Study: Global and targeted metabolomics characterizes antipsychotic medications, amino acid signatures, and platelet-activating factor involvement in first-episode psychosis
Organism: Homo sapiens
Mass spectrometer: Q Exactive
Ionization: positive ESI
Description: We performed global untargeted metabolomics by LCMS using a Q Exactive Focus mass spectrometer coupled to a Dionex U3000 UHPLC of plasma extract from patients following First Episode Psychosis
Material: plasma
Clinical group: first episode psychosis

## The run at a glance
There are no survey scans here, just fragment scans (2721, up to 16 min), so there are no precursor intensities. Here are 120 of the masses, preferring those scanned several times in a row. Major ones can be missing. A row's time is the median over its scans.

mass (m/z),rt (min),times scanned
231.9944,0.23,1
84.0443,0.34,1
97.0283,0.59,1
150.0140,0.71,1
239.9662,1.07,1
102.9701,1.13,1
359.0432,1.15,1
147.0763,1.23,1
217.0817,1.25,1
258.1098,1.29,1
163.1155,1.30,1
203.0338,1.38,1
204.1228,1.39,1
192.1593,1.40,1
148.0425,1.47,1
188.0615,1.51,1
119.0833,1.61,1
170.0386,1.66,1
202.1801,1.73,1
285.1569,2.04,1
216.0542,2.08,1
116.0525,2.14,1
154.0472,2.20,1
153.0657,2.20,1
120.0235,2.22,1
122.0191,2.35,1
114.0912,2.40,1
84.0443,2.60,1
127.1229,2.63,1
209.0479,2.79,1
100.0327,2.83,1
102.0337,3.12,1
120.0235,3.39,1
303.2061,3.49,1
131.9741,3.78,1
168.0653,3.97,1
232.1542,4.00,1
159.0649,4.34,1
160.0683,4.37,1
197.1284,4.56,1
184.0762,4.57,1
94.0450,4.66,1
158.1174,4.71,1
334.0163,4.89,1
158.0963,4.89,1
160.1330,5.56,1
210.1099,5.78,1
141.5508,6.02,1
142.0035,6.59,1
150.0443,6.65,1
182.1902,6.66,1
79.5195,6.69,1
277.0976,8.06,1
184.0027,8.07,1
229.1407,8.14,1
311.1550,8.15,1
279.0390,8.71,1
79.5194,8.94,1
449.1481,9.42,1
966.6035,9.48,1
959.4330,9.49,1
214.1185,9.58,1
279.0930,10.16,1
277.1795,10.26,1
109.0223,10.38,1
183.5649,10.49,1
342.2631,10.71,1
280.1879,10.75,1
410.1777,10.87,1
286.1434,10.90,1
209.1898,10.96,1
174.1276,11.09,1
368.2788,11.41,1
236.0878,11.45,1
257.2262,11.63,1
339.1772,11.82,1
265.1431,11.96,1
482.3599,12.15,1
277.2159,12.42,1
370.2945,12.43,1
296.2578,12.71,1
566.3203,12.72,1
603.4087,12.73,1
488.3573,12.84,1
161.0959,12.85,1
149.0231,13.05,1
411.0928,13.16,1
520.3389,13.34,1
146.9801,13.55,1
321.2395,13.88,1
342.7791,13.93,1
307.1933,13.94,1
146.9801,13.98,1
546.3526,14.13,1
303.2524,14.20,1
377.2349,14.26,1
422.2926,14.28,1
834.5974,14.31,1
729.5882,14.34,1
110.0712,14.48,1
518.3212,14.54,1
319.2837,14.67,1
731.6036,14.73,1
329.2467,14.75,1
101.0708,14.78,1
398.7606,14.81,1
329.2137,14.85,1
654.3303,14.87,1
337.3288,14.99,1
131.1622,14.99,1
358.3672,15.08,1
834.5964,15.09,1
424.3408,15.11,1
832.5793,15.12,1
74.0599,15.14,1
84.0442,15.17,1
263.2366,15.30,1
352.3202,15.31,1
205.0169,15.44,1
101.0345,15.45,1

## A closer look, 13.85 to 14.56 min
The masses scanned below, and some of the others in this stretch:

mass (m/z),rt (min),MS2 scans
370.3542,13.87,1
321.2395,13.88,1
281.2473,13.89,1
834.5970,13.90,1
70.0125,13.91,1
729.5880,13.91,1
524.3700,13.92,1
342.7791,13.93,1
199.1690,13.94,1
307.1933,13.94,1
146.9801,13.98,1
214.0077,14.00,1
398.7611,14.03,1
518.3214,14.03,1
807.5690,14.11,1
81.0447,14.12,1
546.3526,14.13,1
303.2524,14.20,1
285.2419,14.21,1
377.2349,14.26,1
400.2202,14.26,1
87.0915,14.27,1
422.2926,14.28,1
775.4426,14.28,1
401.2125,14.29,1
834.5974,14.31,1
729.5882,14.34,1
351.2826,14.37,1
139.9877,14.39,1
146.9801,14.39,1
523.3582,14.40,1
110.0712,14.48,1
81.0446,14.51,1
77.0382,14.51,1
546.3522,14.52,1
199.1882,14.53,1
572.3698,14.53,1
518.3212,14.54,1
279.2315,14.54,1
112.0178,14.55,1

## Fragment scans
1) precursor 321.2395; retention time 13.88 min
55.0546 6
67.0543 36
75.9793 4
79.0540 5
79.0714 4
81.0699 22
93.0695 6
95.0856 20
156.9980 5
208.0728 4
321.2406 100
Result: The ion is C18H34NaO3+. Another ion of the same compound would help confirm this.
Fragment ions: 55.0546: C4H7+ | 67.0543: C5H7+ | 79.0540: C6H7+ | 81.0699: C6H9+ | 93.0695: C7H9+ | 95.0856: C7H11+ | 321.2406: precursor

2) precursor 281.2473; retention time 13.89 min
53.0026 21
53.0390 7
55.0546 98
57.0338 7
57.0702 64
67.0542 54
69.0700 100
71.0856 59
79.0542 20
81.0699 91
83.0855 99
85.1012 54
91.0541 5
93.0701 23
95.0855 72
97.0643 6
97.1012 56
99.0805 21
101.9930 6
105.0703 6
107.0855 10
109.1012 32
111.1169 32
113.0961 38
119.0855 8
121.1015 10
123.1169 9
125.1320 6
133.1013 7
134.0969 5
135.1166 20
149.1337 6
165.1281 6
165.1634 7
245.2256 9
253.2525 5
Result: The ion is C18H33O2+. Likely class: Fatty Acyls.
Fragment ions: 53.0026: C3HO+ | 53.0390: C4H5+ | 55.0546: C4H7+ | 57.0338: C3H5O+ | 57.0702: C4H9+ | 67.0542: C5H7+ | 69.0700: C5H9+ | 71.0856: C5H11+ | 79.0542: C6H7+ | 81.0699: C6H9+ | 83.0855: C6H11+ | 85.1012: C6H13+ | 91.0541: C7H7+ | 93.0701: C7H9+ | 95.0855: C7H11+ | 97.0643: C6H9O+ | 97.1012: C7H13+ | 99.0805: C6H11O+ | 105.0703: C8H9+ | 107.0855: C8H11+ | 109.1012: C8H13+ | 111.1169: C8H15+ | 113.0961: C7H13O+ | 119.0855: C9H11+ | 121.1015: C9H13+ | 123.1169: C9H15+ | 125.1320: C9H17+ | 133.1013: C10H13+ | 135.1166: C10H15+ | 165.1281: C11H17O+ | 165.1634: C12H21+ | 245.2256: C18H29+ (2 H2O lost) | 253.2525: C17H33O+ (CO lost)

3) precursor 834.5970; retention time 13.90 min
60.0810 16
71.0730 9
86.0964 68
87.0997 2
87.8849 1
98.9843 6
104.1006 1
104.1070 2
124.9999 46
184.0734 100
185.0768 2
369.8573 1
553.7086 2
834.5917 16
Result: phosphatidylcholine; PC 40:6; C48H84NO8P; [M+H]+. Sum composition; the individual chains are not resolved.
Fragment ions: 60.0810: C3H10N+ | 86.0964: C5H12N+ | 98.9843: H4O4P+ | 124.9999: C2H6O4P+ | 184.0734: C5H15NO4P+ | 834.5917: precursor

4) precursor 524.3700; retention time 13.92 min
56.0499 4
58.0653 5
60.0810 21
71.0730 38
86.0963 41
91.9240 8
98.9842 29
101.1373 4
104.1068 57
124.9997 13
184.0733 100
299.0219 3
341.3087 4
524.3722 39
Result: lysophosphatidylcholine; LPC 18:0; C26H54NO7P; [M+H]+. Branching and the place of the chain on the backbone are not determined.
Fragment ions: 56.0499: C3H6N+ | 58.0653: C3H8N+ | 60.0810: C3H10N+ | 86.0963: C5H12N+ | 98.9842: H4O4P+ | 104.1068: C5H14NO+ | 124.9997: C2H6O4P+ | 184.0733: C5H15NO4P+ | 524.3722: precursor

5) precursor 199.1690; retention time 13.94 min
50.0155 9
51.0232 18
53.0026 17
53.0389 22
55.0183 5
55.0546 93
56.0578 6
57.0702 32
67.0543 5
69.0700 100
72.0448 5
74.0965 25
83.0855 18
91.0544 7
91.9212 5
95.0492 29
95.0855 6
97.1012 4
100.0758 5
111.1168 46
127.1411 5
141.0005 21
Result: C12H23O2+; most likely C12H22O2 as [M+H]+. No structure assigned.
Fragment ions: 51.0232: C4H3+ | 53.0026: C3HO+ | 53.0389: C4H5+ | 55.0183: C3H3O+ | 55.0546: C4H7+ | 57.0702: C4H9+ | 67.0543: C5H7+ | 69.0700: C5H9+ | 83.0855: C6H11+ | 91.0544: C7H7+ | 95.0492: C6H7O+ | 95.0855: C7H11+ | 97.1012: C7H13+ | 111.1168: C8H15+ (C4H8O2 lost)
Candidates for C12H22O2 [M+H]+, with the chance of each: Citronellyloxyacetaldehyde, CC(C)=CCCC(C)CCOCC=O: 0.20 | Citronellyl acetate, CC(=O)OCCC(C)CCC=C(C)C: 0.09 | something else: 0.71

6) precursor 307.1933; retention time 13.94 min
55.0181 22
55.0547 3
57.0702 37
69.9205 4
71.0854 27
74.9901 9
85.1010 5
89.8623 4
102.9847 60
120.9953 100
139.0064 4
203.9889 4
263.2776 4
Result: C15H31O4S+; most likely C15H30O4S as [M+H]+. No structure assigned.
Fragment ions: 55.0181: C3H3O+ | 57.0702: C4H9+ | 71.0854: C5H11+ | 74.9901: C2H3OS+ | 85.1010: C6H13+ | 102.9847: C3H3O2S+ | 120.9953: C3H5O3S+ | 139.0064: C3H7O4S+
Candidates for C15H30O4S [M+H]+, with the chance of each: 3-dodecylsulfonylpropanoic acid, CCCCCCCCCCCCS(=O)(=O)CCC(=O)O: 0.16 | something else: 0.84

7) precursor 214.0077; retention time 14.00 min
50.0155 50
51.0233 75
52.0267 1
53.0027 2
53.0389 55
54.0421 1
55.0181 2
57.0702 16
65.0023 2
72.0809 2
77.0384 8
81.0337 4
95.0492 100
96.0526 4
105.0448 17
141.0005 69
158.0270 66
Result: Formula candidates: C9H9ClNOS+ 0.24; C8H9NO2PS+ 0.10.

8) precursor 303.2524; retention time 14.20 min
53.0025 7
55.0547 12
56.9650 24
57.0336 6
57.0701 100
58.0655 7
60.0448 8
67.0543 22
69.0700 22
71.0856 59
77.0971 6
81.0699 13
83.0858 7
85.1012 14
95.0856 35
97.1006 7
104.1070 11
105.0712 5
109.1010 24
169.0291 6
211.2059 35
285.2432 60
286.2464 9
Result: C17H34O4, seen as [M+H]+: MG 14:0. The spectrum gives chain length, not branching or attachment site. Class: monoacylglycerol.
Fragment ions: 53.0025: C3HO+ | 55.0547: C4H7+ | 57.0336: C3H5O+ | 57.0701: C4H9+ | 67.0543: C5H7+ | 69.0700: C5H9+ | 71.0856: C5H11+ | 81.0699: C6H9+ | 83.0858: C6H11+ | 85.1012: C6H13+ | 95.0856: C7H11+ | 97.1006: C7H13+ | 109.1010: C8H13+ | 211.2059: C14H27O+ (C3H8O3 lost) | 285.2432: C17H33O3+ (H2O lost)

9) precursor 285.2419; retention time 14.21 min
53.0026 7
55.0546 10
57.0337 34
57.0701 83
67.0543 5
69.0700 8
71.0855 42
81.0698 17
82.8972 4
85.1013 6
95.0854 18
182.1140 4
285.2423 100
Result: Appears at about the same time as scan 8, and together they fit one molecule, C17H34O4, as [M+H]+ there and [M+H-H2O]+ here. So this ion is probably C17H33O3+.
Fragment ions: 53.0026: C3HO+ | 55.0546: C4H7+ | 57.0337: C3H5O+ | 57.0701: C4H9+ | 67.0543: C5H7+ | 69.0700: C5H9+ | 71.0855: C5H11+ | 81.0698: C6H9+ | 85.1013: C6H13+ | 95.0854: C7H11+ | 285.2423: precursor

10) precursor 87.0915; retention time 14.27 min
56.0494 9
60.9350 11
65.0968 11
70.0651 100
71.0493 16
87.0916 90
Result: The ion is C4H11N2+.
Fragment ions: 56.0494: C3H6N+ (CH5N lost) | 70.0651: C4H8N+ (NH3 lost) | 87.0916: precursor
Candidates for C4H10N2 [M+H]+, with the chance of each: Piperazine, C1CNCCN1: 0.32 | 1-Aminopyrrolidine, NN1CCCC1: 0.04 | butanimidamide, CCCC(=N)N: 0.03 | something else: 0.61

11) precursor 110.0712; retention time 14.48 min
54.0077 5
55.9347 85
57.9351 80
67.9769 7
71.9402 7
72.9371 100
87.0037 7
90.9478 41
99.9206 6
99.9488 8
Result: The ion is C5H8N3+. A better scan would help confirm this. Much of the strong signal is not assigned to this ion.

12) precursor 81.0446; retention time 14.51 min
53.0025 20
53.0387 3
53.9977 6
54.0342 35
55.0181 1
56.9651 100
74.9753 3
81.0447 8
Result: Best ion formula, uncertain: C4H5N2+. Much of the strong signal is not assigned to this ion.

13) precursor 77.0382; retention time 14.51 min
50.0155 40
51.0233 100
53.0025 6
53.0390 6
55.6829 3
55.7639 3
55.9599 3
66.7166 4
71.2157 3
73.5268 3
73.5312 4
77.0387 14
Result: Best ion formula, uncertain: C6H5+.
Fragment ions: 50.0155: C4H2+• | 51.0233: C4H3+ (C2H2 lost) | 77.0387: precursor
Candidates for C6H6O [M+H-H2O]+, with the chance of each: Phenol, Oc1ccccc1: 0.39 | something else: 0.61

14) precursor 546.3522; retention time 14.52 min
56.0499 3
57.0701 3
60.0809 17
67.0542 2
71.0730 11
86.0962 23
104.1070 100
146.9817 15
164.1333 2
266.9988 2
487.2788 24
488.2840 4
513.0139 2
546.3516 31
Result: C26H54NNaO7P+; most likely C26H54NO7P as [M+Na]+. No structure assigned. Likely class: Glycerophospholipids.
Fragment ions: 60.0809: C3H10N+ | 86.0962: C5H12N+ | 104.1070: C5H14NO+ | 146.9817: C2H5NaO4P+ | 487.2788: C23H45NaO7P+ (C3H9N lost) | 546.3516: precursor

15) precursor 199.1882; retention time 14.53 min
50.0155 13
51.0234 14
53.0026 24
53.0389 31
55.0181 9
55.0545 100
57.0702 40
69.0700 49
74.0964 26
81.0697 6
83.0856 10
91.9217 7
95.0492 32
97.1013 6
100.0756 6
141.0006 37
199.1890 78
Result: C12H24NO+; most likely C12H23NO as [M+H]+. No structure assigned. What was isolated is the M+1 isotope of that ion.

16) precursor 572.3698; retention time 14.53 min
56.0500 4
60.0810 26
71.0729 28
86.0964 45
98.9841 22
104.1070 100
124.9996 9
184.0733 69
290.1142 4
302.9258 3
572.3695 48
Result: Lipid: LPC 22:4 (C30H54NO7P, [M+H]+). Double-bond position and branching are not determined.
Fragment ions: 60.0810: C3H10N+ | 86.0964: C5H12N+ | 98.9841: H4O4P+ | 104.1070: C5H14NO+ | 124.9996: C2H6O4P+ | 184.0733: C5H15NO4P+ | 572.3695: precursor

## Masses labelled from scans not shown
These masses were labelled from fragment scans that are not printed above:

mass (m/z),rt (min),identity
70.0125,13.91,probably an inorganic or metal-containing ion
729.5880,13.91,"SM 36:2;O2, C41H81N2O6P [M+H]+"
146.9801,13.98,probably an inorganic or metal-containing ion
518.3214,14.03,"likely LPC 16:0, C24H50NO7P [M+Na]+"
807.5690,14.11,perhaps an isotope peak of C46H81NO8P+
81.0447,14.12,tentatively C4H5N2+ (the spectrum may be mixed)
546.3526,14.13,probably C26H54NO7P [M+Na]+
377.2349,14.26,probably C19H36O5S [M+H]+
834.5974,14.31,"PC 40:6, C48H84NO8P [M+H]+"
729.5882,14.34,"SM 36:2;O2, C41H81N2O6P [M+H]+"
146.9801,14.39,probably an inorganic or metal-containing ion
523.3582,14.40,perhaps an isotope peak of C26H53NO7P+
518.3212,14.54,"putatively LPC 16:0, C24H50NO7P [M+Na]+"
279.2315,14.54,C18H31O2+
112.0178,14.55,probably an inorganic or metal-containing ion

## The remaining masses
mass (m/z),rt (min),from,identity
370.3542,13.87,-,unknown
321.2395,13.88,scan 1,probably C18H34NaO3+
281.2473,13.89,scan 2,C18H33O2+
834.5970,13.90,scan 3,"PC 40:6, C48H84NO8P [M+H]+"
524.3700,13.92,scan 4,"LPC 18:0, C26H54NO7P [M+H]+"
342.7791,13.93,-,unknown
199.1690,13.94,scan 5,probably C12H22O2 [M+H]+
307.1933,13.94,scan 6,probably C15H30O4S [M+H]+
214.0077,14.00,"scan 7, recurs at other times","unknown (perhaps background, or a peak's tail)"
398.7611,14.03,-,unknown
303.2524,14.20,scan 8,"putatively MG 14:0, C17H34O4 [M+H]+"
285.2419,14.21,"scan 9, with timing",probably [M+H-H2O]+ of the molecule that gives 303.2524 (putatively MG 14:0)
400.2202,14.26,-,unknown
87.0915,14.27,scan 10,C4H11N2+
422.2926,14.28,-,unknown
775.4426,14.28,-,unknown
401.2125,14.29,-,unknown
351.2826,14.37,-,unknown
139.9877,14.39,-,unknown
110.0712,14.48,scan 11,probably C5H8N3+ (the spectrum may be mixed)
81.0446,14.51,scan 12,tentatively C4H5N2+ (the spectrum may be mixed)
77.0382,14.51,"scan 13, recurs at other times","tentatively C6H5+ (perhaps background, or a peak's tail)"
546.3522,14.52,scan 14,probably C26H54NO7P [M+Na]+
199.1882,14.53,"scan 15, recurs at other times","perhaps an isotope peak of C12H24NO+ (perhaps background, or a peak's tail)"
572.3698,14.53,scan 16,"LPC 22:4, C30H54NO7P [M+H]+"

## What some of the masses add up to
- At 14.20 min, 2 masses probably come from one molecule, putatively MG 14:0 (C17H34O4): 303.2524 [M+H]+ and 285.2419 [M+H-H2O]+.